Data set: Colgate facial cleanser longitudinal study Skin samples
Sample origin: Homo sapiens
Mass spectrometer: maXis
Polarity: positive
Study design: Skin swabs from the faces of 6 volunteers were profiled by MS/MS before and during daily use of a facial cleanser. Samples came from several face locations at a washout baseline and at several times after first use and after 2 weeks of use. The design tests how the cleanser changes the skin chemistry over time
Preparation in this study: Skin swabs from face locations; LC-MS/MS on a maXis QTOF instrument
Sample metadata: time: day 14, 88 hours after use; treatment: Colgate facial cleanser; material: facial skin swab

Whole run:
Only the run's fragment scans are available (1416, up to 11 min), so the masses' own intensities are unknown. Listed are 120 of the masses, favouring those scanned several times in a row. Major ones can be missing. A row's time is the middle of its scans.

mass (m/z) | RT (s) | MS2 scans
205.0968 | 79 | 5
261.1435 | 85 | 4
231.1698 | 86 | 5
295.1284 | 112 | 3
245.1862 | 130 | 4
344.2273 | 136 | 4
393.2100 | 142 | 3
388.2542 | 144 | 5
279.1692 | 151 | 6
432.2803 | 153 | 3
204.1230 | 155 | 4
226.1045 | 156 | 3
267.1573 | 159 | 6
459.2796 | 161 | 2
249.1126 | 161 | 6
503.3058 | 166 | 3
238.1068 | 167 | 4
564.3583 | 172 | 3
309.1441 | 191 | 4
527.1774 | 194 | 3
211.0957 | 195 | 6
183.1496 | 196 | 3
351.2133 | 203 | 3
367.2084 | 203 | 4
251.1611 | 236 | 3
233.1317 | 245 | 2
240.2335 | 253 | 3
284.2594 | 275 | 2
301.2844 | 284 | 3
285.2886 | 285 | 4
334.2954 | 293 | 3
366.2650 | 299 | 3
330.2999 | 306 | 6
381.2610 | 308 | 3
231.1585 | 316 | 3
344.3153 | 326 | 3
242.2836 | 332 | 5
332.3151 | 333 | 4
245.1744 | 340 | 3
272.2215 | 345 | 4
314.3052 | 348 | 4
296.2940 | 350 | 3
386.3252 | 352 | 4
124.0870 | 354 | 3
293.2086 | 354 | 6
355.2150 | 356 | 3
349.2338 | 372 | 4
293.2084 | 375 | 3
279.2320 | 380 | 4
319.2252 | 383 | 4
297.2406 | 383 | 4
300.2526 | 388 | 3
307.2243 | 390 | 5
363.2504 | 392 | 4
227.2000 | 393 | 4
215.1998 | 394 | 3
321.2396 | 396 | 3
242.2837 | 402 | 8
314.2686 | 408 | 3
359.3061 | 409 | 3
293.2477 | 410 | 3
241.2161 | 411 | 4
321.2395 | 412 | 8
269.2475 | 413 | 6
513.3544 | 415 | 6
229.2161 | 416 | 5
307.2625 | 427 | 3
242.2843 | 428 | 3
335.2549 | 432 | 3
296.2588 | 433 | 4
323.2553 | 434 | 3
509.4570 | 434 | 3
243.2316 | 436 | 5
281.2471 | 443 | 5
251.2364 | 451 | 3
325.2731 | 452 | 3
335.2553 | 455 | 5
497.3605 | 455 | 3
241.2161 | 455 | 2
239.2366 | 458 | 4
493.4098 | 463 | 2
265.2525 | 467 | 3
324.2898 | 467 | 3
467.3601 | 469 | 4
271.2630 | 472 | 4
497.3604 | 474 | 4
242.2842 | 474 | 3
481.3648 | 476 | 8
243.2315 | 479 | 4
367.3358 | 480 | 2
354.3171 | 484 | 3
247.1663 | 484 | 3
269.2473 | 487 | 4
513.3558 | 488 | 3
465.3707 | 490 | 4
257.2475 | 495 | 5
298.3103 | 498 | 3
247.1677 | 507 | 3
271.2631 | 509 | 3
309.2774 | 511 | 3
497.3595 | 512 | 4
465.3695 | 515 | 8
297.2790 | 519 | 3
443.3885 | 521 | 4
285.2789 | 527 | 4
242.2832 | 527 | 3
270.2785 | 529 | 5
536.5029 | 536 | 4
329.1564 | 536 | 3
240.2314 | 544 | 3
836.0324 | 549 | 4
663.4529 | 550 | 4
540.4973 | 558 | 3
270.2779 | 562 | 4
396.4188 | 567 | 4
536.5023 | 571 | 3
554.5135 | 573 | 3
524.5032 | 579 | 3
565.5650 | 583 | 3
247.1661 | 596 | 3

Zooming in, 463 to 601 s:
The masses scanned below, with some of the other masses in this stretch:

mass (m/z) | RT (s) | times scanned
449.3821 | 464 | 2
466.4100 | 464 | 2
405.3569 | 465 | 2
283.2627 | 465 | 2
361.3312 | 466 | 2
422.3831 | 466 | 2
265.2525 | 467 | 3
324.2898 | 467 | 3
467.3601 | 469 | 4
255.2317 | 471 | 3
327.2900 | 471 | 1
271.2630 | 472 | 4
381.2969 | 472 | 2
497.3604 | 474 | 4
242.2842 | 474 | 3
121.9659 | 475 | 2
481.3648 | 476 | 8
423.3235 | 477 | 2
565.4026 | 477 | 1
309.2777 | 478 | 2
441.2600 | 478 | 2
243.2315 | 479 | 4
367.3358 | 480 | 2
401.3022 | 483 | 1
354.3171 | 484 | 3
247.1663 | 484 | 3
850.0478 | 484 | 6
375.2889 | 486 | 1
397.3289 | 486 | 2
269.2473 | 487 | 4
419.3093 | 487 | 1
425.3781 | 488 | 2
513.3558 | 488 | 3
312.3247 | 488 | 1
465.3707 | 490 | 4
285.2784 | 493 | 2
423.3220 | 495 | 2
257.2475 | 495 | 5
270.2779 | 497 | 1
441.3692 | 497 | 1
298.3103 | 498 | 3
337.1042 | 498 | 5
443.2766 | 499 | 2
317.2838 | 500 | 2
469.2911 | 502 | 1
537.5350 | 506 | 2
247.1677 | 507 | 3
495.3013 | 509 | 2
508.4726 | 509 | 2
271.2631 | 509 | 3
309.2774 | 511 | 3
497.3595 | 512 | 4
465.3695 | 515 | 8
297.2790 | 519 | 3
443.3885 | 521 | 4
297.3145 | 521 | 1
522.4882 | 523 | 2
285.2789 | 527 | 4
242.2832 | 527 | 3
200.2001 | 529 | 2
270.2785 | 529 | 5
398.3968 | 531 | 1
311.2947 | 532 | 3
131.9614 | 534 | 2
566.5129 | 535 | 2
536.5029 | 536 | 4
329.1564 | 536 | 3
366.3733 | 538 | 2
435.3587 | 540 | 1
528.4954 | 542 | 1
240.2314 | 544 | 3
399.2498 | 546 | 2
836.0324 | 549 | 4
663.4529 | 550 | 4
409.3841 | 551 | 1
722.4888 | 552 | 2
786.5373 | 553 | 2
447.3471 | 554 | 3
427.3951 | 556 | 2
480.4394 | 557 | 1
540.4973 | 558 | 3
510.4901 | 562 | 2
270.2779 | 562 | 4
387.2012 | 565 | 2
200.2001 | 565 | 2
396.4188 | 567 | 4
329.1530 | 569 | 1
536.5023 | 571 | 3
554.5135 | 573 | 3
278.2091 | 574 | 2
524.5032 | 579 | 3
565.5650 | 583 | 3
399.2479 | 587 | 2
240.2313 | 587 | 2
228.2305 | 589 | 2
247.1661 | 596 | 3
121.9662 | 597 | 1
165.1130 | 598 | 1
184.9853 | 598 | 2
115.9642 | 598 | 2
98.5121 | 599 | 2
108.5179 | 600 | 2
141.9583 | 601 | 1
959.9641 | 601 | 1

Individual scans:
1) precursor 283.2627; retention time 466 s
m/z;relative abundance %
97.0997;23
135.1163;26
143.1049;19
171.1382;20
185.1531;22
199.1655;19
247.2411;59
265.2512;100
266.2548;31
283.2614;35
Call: The ion is C18H35O2+.
Fragment ions: 283.2614 C18H35O2+ (precursor); 265.2512 C18H33O+ (loss of H2O); 247.2411 C18H31+ (loss of 2 H2O); 185.1531 C11H21O2+ (loss of C7H14); 171.1382 C10H19O2+ (loss of C8H16); 135.1163 C10H15+; 97.0997 C7H13+ (loss of C11H22O2)

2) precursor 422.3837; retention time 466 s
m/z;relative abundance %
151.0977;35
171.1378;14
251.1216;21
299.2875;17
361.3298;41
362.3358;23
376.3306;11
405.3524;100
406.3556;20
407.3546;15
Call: Best ion formula, uncertain: C23H52NO5+. This scan alone may not settle the call.

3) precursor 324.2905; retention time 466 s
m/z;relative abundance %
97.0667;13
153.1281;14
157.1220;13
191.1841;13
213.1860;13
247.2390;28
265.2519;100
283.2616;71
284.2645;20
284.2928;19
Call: Best ion formula, uncertain: C20H38NO2+.
Fragment ions: 283.2616 C18H35O2+ (loss of C2H3N); 265.2519 C18H33O+ (loss of C2H5NO); 213.1860 C13H25O2+ (loss of C7H13N); 157.1220 C9H17O2+ (loss of C11H21N); 153.1281 C10H17O+ (loss of C10H21NO)

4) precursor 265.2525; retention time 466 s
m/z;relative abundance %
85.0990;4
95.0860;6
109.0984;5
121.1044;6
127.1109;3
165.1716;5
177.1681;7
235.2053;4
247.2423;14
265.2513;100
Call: The ion is C18H33O+.

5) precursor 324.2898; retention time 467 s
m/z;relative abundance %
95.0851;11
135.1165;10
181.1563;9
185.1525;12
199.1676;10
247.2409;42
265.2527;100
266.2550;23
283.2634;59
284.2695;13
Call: Best ion formula, uncertain: C20H38NO2+.
Fragment ions: 283.2634 C18H35O2+ (loss of C2H3N); 265.2527 C18H33O+ (loss of C2H5NO); 247.2409 C18H31+ (loss of C2H7NO2); 199.1676 C12H23O2+ (loss of C8H15N); 185.1525 C11H21O2+ (loss of C9H17N); 135.1165 C10H15+ (loss of C10H23NO2); 95.0851 C7H11+

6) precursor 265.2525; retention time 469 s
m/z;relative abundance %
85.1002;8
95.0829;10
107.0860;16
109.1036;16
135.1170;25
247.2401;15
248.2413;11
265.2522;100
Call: Best ion formula, uncertain: C18H33O+.
Fragment ions: 265.2522 C18H33O+ (precursor); 247.2401 C18H31+ (loss of H2O); 135.1170 C10H15+ (loss of C8H18O); 107.0860 C8H11+ (loss of C10H22O); 85.1002 C6H13+ (loss of C12H20O)

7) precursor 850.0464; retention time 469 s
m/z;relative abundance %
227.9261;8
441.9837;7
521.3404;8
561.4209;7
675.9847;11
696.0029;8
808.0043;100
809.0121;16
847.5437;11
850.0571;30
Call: Losses from the precursor: C3H6 to 808.0043.

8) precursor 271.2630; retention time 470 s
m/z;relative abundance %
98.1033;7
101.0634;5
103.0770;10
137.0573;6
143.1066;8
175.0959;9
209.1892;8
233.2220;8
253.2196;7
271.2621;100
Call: The ion is C17H35O2+. This scan alone may not settle the call.

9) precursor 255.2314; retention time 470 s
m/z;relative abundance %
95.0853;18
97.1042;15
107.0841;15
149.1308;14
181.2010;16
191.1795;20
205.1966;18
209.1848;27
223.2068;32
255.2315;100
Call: Likely formula C16H30O2 ([M+H]+, ion C16H31O2+).

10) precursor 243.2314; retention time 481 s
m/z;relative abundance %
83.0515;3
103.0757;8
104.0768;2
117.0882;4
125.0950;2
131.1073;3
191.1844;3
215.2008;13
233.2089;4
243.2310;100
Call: [M+H]+ of C15H30O2; a weak lead is Ethyl tridecanoate, CCCCCCCCCCCCC(=O)OCC or something close to it. Class: Fatty Acyls.
Fragment ions: 243.2310 C15H31O2+ (precursor); 215.2008 C13H27O2+ (loss of C2H4); 131.1073 C7H15O2+ (loss of C8H16); 125.0950 C8H13O+; 103.0757 C5H11O2+ (loss of C10H20)
Ranked candidates for C15H30O2 [M+H]+: 42% Ethyl tridecanoate, CCCCCCCCCCCCC(=O)OCC; 20% Methyl tetradecanoate, CCCCCCCCCCCCCC(=O)OC; 38% other

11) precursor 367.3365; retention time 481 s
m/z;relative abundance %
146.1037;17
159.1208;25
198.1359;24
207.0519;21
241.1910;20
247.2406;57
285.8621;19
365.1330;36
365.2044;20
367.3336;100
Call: The ion is C27H43+. This scan alone may not settle the call. Much of the strong signal is not assigned to this ion.

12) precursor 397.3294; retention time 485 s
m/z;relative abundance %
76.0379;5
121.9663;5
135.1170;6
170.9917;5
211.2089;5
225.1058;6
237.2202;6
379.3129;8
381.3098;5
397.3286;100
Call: The ion is C24H45O4+. This scan alone may not settle the call.

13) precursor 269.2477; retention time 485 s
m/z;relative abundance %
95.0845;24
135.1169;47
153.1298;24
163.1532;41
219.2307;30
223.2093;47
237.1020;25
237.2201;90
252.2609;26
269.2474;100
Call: Likely formula C17H32O2 ([M+H]+, ion C17H33O2+).

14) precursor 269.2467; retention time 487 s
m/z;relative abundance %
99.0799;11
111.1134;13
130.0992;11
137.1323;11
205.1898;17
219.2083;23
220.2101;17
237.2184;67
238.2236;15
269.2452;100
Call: The ion is C17H33O2+. Much of the strong signal is not assigned to this ion.

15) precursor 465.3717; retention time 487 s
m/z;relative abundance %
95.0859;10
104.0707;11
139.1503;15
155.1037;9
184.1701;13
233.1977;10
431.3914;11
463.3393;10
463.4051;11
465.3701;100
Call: The ion is C30H50NaO2+. Another ion of the same compound would help confirm this.

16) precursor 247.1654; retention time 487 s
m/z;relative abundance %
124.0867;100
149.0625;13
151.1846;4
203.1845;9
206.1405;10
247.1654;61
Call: Best ion formula, uncertain: C12H19N6+. This scan alone may not settle the call.
Fragment ions: 247.1654 C12H19N6+ (precursor); 206.1405 C10H16N5+ (loss of C2H3N); 124.0867 C6H10N3+ (loss of C6H9N3)

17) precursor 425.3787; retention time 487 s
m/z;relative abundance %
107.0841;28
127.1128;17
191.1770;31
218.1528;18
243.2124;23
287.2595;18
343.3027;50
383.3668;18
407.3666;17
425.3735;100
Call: Best ion formula, uncertain: C30H49O+.

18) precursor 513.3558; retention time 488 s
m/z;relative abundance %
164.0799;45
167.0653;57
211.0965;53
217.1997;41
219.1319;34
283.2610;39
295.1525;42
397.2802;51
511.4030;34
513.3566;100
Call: Best ion formula, uncertain: C32H49O5+. This scan alone may not settle the call. Much of the strong signal is not assigned to this ion.

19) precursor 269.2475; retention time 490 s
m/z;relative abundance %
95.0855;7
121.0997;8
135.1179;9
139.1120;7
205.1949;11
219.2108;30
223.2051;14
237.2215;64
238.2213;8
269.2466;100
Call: Tentatively the lipid FA 16:1 methyl ester (C17H32O2, [M+H]+).
Fragment ions: 269.2466 C17H33O2+ (precursor); 237.2215 C16H29O+ (loss of CH4O); 223.2051 C15H27O+ (loss of C2H6O); 219.2108 C16H27+; 205.1949 C15H25+; 139.1120 C9H15O+ (loss of C8H18O); 135.1179 C10H15+; 121.0997 C9H13+; 95.0855 C7H11+ (loss of C10H22O2)

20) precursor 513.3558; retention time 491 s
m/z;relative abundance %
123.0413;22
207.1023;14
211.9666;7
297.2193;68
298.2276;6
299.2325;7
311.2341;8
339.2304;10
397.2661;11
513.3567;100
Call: Best ion formula, uncertain: C32H49O5+.
Fragment ions: 513.3567 C32H49O5+ (precursor); 339.2304 C23H31O2+ (loss of C9H18O3); 311.2341 C22H31O+; 297.2193 C21H29O+; 207.1023 C12H15O3+
Ranked candidates for C32H48O5 [M+H]+: 13% C=C(C(=O)C(O)C(C)C1C(OC(C)=O)CC2(C)C3CCC4C(C)C(=O)CCC45CC35CCC12C)C(C)C; 87% other

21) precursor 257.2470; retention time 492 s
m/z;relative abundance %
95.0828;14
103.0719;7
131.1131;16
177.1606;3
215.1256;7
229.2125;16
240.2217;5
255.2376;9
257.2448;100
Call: Best ion formula, uncertain: C16H33O2+.

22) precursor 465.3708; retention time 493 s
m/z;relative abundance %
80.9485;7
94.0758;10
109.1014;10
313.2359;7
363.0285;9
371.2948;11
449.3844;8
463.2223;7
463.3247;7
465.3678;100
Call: Best ion formula, uncertain: C30H50NaO2+. Another ion of the same compound would help confirm this.

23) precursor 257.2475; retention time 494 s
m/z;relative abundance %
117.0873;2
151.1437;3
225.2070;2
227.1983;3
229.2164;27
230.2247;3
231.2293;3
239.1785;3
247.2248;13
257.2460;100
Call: Likely formula C16H32O2 ([M+H]+, ion C16H33O2+). Class: Fatty Acyls. This scan alone may not settle the call.
Fragment ions: 257.2460 C16H33O2+ (precursor); 229.2164 C14H29O2+ (loss of C2H4)
Ranked candidates for C16H32O2 [M+H]+: 19% Ethyl myristate, CCCCCCCCCCCCCC(=O)OCC; 81% other

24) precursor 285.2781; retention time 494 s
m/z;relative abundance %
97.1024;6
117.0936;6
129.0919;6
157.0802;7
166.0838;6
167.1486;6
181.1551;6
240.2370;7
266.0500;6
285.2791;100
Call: Likely formula C18H36O2 ([M+H]+, ion C18H37O2+).

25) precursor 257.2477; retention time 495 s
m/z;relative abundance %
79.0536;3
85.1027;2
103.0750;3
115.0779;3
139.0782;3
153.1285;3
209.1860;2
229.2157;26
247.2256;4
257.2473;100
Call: [M+H]+ of C16H32O2; a weak lead is Ethyl myristate, CCCCCCCCCCCCCC(=O)OCC or something close to it. Class: Fatty Acyls.
Fragment ions: 257.2473 C16H33O2+ (precursor); 229.2157 C14H29O2+ (loss of C2H4); 103.0750 C5H11O2+ (loss of C11H22); 79.0536 C6H7+

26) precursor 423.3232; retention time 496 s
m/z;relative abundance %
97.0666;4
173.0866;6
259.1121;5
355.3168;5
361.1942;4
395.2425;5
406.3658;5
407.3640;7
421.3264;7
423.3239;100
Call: Best ion formula, uncertain: C29H43O2+. This scan alone may not settle the call.

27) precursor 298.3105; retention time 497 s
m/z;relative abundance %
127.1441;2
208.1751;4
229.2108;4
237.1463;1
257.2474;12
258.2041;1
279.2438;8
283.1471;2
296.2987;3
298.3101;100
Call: Best ion formula, uncertain: C19H40NO+.

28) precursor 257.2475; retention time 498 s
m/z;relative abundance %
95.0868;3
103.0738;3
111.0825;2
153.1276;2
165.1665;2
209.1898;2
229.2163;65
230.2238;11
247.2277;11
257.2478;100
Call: [M+H]+ of C16H32O2; a weak lead is Ethyl myristate, CCCCCCCCCCCCCC(=O)OCC or something close to it. Class: Fatty Acyls.
Fragment ions: 257.2478 C16H33O2+ (precursor); 229.2163 C14H29O2+ (loss of C2H4)

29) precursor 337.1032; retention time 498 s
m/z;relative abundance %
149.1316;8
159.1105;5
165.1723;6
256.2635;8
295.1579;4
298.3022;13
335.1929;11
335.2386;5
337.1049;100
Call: Best ion formula, uncertain: C18H18NaO5+. This scan alone may not settle the call.

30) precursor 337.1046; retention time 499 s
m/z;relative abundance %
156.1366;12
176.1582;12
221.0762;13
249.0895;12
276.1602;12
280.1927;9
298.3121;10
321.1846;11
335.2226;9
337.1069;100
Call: Best ion formula, uncertain: C18H18NaO5+. This scan alone may not settle the call.

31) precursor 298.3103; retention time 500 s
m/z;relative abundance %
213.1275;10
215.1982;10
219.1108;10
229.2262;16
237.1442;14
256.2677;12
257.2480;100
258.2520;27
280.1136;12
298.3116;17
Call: Best ion formula, uncertain: C19H40NO+. Much of the strong signal is not assigned to this ion.

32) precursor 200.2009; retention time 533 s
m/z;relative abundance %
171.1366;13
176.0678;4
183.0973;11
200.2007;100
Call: The ion is C12H26NO+.

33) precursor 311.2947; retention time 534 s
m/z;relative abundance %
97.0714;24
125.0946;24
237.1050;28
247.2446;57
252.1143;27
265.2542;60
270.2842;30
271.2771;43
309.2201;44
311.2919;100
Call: Tentatively the lipid FA 18:1 ethyl ester (C20H38O2, [M+H]+). Much of the strong signal is not assigned to this ion.

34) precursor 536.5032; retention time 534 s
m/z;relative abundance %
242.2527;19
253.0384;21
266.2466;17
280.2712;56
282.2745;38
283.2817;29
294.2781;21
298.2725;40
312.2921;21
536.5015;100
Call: Best ion formula, uncertain: C34H66NO3+. This scan alone may not settle the call. Much of the strong signal is not assigned to this ion.

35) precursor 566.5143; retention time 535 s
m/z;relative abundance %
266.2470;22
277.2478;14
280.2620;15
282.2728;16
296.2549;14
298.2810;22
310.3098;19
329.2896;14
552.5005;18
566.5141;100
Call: Best ion formula, uncertain: C35H68NO4+.

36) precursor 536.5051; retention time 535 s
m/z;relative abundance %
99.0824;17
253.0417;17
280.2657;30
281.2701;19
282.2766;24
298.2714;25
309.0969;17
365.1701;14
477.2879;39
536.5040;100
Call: The ion is C34H66NO3+. This scan alone may not settle the call.

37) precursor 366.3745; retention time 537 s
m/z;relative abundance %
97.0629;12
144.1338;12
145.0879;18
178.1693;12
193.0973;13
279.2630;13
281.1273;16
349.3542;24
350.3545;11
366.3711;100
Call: Best ion formula, uncertain: C24H48NO+. This scan alone may not settle the call.

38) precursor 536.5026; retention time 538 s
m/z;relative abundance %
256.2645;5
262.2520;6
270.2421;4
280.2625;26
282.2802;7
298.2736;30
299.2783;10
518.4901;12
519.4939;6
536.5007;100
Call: Tentatively the lipid Cer 34:2;O2 (C34H65NO3, [M+H]+).
Fragment ions: 536.5007 C34H66NO3+ (precursor); 518.4901 C34H64NO2+ (loss of H2O); 298.2736 C18H36NO2+; 282.2802 C18H36NO+; 280.2625 C18H34NO+; 270.2421 C16H32NO2+; 262.2520 C18H32N+; 256.2645 C16H34NO+

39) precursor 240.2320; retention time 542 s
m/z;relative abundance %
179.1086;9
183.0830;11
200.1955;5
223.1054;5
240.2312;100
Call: Best ion formula, uncertain: C15H30NO+.

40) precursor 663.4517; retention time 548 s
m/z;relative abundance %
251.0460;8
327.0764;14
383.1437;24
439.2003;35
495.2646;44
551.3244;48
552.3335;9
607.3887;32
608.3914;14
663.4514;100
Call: [M+H]+ of C42H63O4P. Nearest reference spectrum Tris(2,4-di-tert-butylphenyl)phosphate, CC(C)(C)c1ccc(OP(=O)(Oc2ccc(C(C)(C)C)cc2C(C)(C)C)Oc2ccc(C(C)(C)C)cc2C(C)(C)C)c(C(C)(C)C)c1; the fit is partial, so an isomer is as likely. Belongs to Organic phosphoric acids and derivatives.
Fragment ions: 663.4514 C42H64O4P+ (precursor); 607.3887 C38H56O4P+ (loss of C4H8); 551.3244 C34H48O4P+ (loss of C8H16); 495.2646 C30H40O4P+ (loss of C12H24); 439.2003 C26H32O4P+; 327.0764 C18H16O4P+

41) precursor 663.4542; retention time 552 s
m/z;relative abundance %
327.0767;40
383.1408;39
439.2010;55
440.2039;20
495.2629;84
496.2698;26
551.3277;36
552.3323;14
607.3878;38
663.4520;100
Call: [M+H]+, C42H63O4P, CC(C)(C)c1ccc(OP(=O)(Oc2ccc(C(C)(C)C)cc2C(C)(C)C)Oc2ccc(C(C)(C)C)cc2C(C)(C)C)c(C(C)(C)C)c1, Tris(2,4-di-tert-butylphenyl)phosphate [level 2]. Compound class: Organic phosphoric acids and derivatives.
Fragment ions: 663.4520 C42H64O4P+ (precursor); 607.3878 C38H56O4P+ (loss of C4H8); 551.3277 C34H48O4P+ (loss of C8H16); 495.2629 C30H40O4P+ (loss of C12H24); 439.2010 C26H32O4P+; 383.1408 C22H24O4P+; 327.0767 C18H16O4P+

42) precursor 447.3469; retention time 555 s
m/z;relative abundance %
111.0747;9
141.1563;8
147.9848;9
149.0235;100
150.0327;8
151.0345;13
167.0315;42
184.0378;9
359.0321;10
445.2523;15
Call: The ion is C28H47O4+.
Fragment ions: 149.0235 C8H5O3+

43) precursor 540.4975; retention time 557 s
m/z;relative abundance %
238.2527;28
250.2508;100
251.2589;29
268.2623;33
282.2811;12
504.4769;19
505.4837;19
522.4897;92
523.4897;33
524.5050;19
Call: The ion is C33H66NO4+.
Fragment ions: 522.4897 C33H64NO3+ (loss of H2O); 504.4769 C33H62NO2+ (loss of 2 H2O); 268.2623 C17H34NO+; 250.2508 C17H32N+; 238.2527 C16H32N+

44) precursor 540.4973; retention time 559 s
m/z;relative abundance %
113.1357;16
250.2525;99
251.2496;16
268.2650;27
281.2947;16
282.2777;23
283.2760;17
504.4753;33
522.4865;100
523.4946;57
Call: The ion is C33H66NO4+.
Fragment ions: 522.4865 C33H64NO3+ (loss of H2O); 504.4753 C33H62NO2+ (loss of 2 H2O); 282.2777 C18H36NO+; 268.2650 C17H34NO+; 250.2525 C17H32N+

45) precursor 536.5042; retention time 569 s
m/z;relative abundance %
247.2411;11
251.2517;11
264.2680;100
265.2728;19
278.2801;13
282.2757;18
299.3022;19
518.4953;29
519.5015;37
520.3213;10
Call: The fragments point to ceramide: Cer 18:1;O2/16:1, C34H65NO3, [M+H]+. Double-bond positions are not determined.
Fragment ions: 518.4953 C34H64NO2+ (loss of H2O); 264.2680 C18H34N+; 247.2411 C18H31+

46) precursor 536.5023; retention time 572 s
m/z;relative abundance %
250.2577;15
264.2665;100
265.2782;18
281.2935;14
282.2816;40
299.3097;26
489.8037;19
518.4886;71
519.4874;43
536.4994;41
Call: Lipid: Cer 18:1;O2/16:1 (C34H65NO3, [M+H]+).
Fragment ions: 536.4994 C34H66NO3+ (precursor); 518.4886 C34H64NO2+ (loss of H2O); 264.2665 C18H34N+

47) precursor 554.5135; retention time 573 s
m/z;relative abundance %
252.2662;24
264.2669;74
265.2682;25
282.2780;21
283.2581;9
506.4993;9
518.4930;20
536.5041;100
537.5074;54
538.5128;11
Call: Likely formula C34H67NO4 ([M+H]+, ion C34H68NO4+). Class: Organooxygen compounds.
Fragment ions: 536.5041 C34H66NO3+ (loss of H2O); 518.4930 C34H64NO2+ (loss of 2 H2O); 282.2780 C18H36NO+; 264.2669 C18H34N+; 252.2662 C17H34N+

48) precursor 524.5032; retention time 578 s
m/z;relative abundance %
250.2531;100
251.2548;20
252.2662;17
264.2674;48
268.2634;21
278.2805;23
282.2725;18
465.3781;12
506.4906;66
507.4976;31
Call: Likely formula C33H65NO3 ([M+H]+, ion C33H66NO3+). Class: Sphingolipids.
Fragment ions: 506.4906 C33H64NO2+ (loss of H2O); 268.2634 C17H34NO+; 264.2674 C18H34N+; 252.2662 C17H34N+; 250.2531 C17H32N+

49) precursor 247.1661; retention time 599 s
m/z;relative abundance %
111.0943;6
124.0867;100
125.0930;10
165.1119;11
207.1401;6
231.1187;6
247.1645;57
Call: The ion is C12H19N6+.
Fragment ions: 247.1645 C12H19N6+ (precursor); 165.1119 C8H13N4+ (loss of C4H6N2); 124.0867 C6H10N3+ (loss of C6H9N3)

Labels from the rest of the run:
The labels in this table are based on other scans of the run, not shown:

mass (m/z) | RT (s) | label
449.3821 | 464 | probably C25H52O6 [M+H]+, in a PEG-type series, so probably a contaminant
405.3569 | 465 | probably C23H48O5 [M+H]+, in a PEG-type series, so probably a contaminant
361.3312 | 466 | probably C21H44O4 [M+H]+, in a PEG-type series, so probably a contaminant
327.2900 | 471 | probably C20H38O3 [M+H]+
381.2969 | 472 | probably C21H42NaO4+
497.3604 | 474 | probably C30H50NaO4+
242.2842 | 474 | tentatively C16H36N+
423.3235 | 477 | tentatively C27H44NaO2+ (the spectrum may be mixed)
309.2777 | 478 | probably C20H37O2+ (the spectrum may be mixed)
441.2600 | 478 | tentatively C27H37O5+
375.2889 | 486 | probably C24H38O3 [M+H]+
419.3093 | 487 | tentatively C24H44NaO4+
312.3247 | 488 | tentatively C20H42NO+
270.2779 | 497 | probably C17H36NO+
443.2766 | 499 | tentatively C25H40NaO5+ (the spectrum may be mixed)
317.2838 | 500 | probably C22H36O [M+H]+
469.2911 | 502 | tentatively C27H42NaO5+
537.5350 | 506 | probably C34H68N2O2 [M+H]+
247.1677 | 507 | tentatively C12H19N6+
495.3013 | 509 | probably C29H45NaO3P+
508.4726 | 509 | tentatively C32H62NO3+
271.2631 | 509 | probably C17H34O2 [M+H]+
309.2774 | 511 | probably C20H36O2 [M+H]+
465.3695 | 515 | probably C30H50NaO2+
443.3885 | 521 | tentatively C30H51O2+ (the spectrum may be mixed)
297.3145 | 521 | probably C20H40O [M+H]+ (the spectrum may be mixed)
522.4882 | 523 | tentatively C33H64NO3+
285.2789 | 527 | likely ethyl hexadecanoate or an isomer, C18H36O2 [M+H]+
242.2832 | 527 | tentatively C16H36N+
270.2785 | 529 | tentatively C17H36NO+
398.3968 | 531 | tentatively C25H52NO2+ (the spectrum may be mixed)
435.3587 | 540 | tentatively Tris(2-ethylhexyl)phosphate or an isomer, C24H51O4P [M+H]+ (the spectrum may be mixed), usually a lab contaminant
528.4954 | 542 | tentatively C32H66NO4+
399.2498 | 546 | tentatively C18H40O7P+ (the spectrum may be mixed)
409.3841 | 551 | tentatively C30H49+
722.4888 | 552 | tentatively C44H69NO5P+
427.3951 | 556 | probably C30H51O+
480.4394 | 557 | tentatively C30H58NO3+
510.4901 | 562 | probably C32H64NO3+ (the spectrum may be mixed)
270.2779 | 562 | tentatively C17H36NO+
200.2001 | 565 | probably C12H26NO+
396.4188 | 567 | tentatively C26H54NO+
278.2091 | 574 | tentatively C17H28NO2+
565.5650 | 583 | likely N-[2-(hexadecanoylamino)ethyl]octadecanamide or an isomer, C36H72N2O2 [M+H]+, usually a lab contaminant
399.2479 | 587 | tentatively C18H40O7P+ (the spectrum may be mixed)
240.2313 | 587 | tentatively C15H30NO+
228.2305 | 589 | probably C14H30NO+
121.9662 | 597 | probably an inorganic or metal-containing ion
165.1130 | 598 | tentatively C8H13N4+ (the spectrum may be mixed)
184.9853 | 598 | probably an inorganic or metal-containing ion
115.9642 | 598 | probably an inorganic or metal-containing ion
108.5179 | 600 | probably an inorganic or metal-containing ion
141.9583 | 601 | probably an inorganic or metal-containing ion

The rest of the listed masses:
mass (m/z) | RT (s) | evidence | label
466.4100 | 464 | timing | probably [M+NH4]+ of the molecule that gives 449.3821 (C25H52O6), in a PEG-type series, so probably a contaminant
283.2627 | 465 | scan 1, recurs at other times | C18H35O2+ (perhaps background, or a peak's tail)
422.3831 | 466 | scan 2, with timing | probably [M+NH4]+ of the molecule that gives 405.3569 (C23H48O5), in a PEG-type series, so probably a contaminant
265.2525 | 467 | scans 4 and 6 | probably C18H33O+
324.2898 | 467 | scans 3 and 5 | tentatively C20H38NO2+
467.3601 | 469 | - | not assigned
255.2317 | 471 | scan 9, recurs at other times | probably C16H30O2 [M+H]+ (perhaps background, or a peak's tail)
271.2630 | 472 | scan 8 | probably C17H35O2+
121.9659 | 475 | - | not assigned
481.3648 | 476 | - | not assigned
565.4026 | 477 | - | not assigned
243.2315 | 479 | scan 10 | tentatively Ethyl tridecanoate or an isomer, C15H30O2 [M+H]+
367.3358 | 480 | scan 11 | probably C27H43+ (the spectrum may be mixed)
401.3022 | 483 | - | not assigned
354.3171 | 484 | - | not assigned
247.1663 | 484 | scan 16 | tentatively C12H19N6+
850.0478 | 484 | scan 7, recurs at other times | not assigned (perhaps background, or a peak's tail)
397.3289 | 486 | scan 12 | probably C24H45O4+
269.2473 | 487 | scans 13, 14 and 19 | tentatively FA 16:1 methyl ester, C17H32O2 [M+H]+
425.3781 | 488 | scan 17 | tentatively C30H49O+
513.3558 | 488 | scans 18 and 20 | tentatively C32H49O5+ (the spectrum may be mixed)
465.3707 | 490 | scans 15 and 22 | probably C30H50NaO2+
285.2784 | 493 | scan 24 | probably C18H36O2 [M+H]+
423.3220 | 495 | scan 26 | tentatively C29H43O2+
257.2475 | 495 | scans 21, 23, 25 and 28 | tentatively Ethyl myristate or an isomer, C16H32O2 [M+H]+
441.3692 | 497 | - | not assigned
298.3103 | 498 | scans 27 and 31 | tentatively C19H40NO+
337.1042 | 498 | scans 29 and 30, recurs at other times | tentatively C18H18NaO5+ (perhaps background, or a peak's tail)
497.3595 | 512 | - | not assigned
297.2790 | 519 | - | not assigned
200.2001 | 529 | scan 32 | probably C12H26NO+
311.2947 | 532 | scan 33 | tentatively FA 18:1 ethyl ester, C20H38O2 [M+H]+ (the spectrum may be mixed)
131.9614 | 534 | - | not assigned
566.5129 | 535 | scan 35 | tentatively C35H68NO4+
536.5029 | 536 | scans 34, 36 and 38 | tentatively Cer 34:2;O2, C34H65NO3 [M+H]+
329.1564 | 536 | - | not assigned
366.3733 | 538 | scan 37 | tentatively C24H48NO+
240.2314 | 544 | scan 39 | tentatively C15H30NO+
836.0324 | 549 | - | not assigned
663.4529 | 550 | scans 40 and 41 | putatively Tris(2,4-di-tert-butylphenyl)phosphate, C42H63O4P [M+H]+, usually a lab contaminant
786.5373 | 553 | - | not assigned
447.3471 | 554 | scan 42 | C28H47O4+
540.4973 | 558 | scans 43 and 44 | C33H66NO4+
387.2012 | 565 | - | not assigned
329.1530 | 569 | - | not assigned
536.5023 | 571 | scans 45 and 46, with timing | Cer 18:1;O2/16:1, C34H65NO3 [M+H]+, though it may just be [M+H-H2O]+ of the molecule that gives 554.5135 (C34H67NO4)
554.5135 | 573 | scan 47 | probably C34H67NO4 [M+H]+
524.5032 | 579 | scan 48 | probably C33H65NO3 [M+H]+
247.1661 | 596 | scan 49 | C12H19N6+
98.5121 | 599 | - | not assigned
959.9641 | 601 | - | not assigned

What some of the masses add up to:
- At 464 s, 2 masses probably come from one molecule, C25H52O6, in a PEG-type series, so probably a contaminant: 449.3821 [M+H]+ and 466.4100 [M+NH4]+.
- At 465 s, 2 masses probably come from one molecule, C23H48O5, in a PEG-type series, so probably a contaminant: 405.3569 [M+H]+ and 422.3831 [M+NH4]+.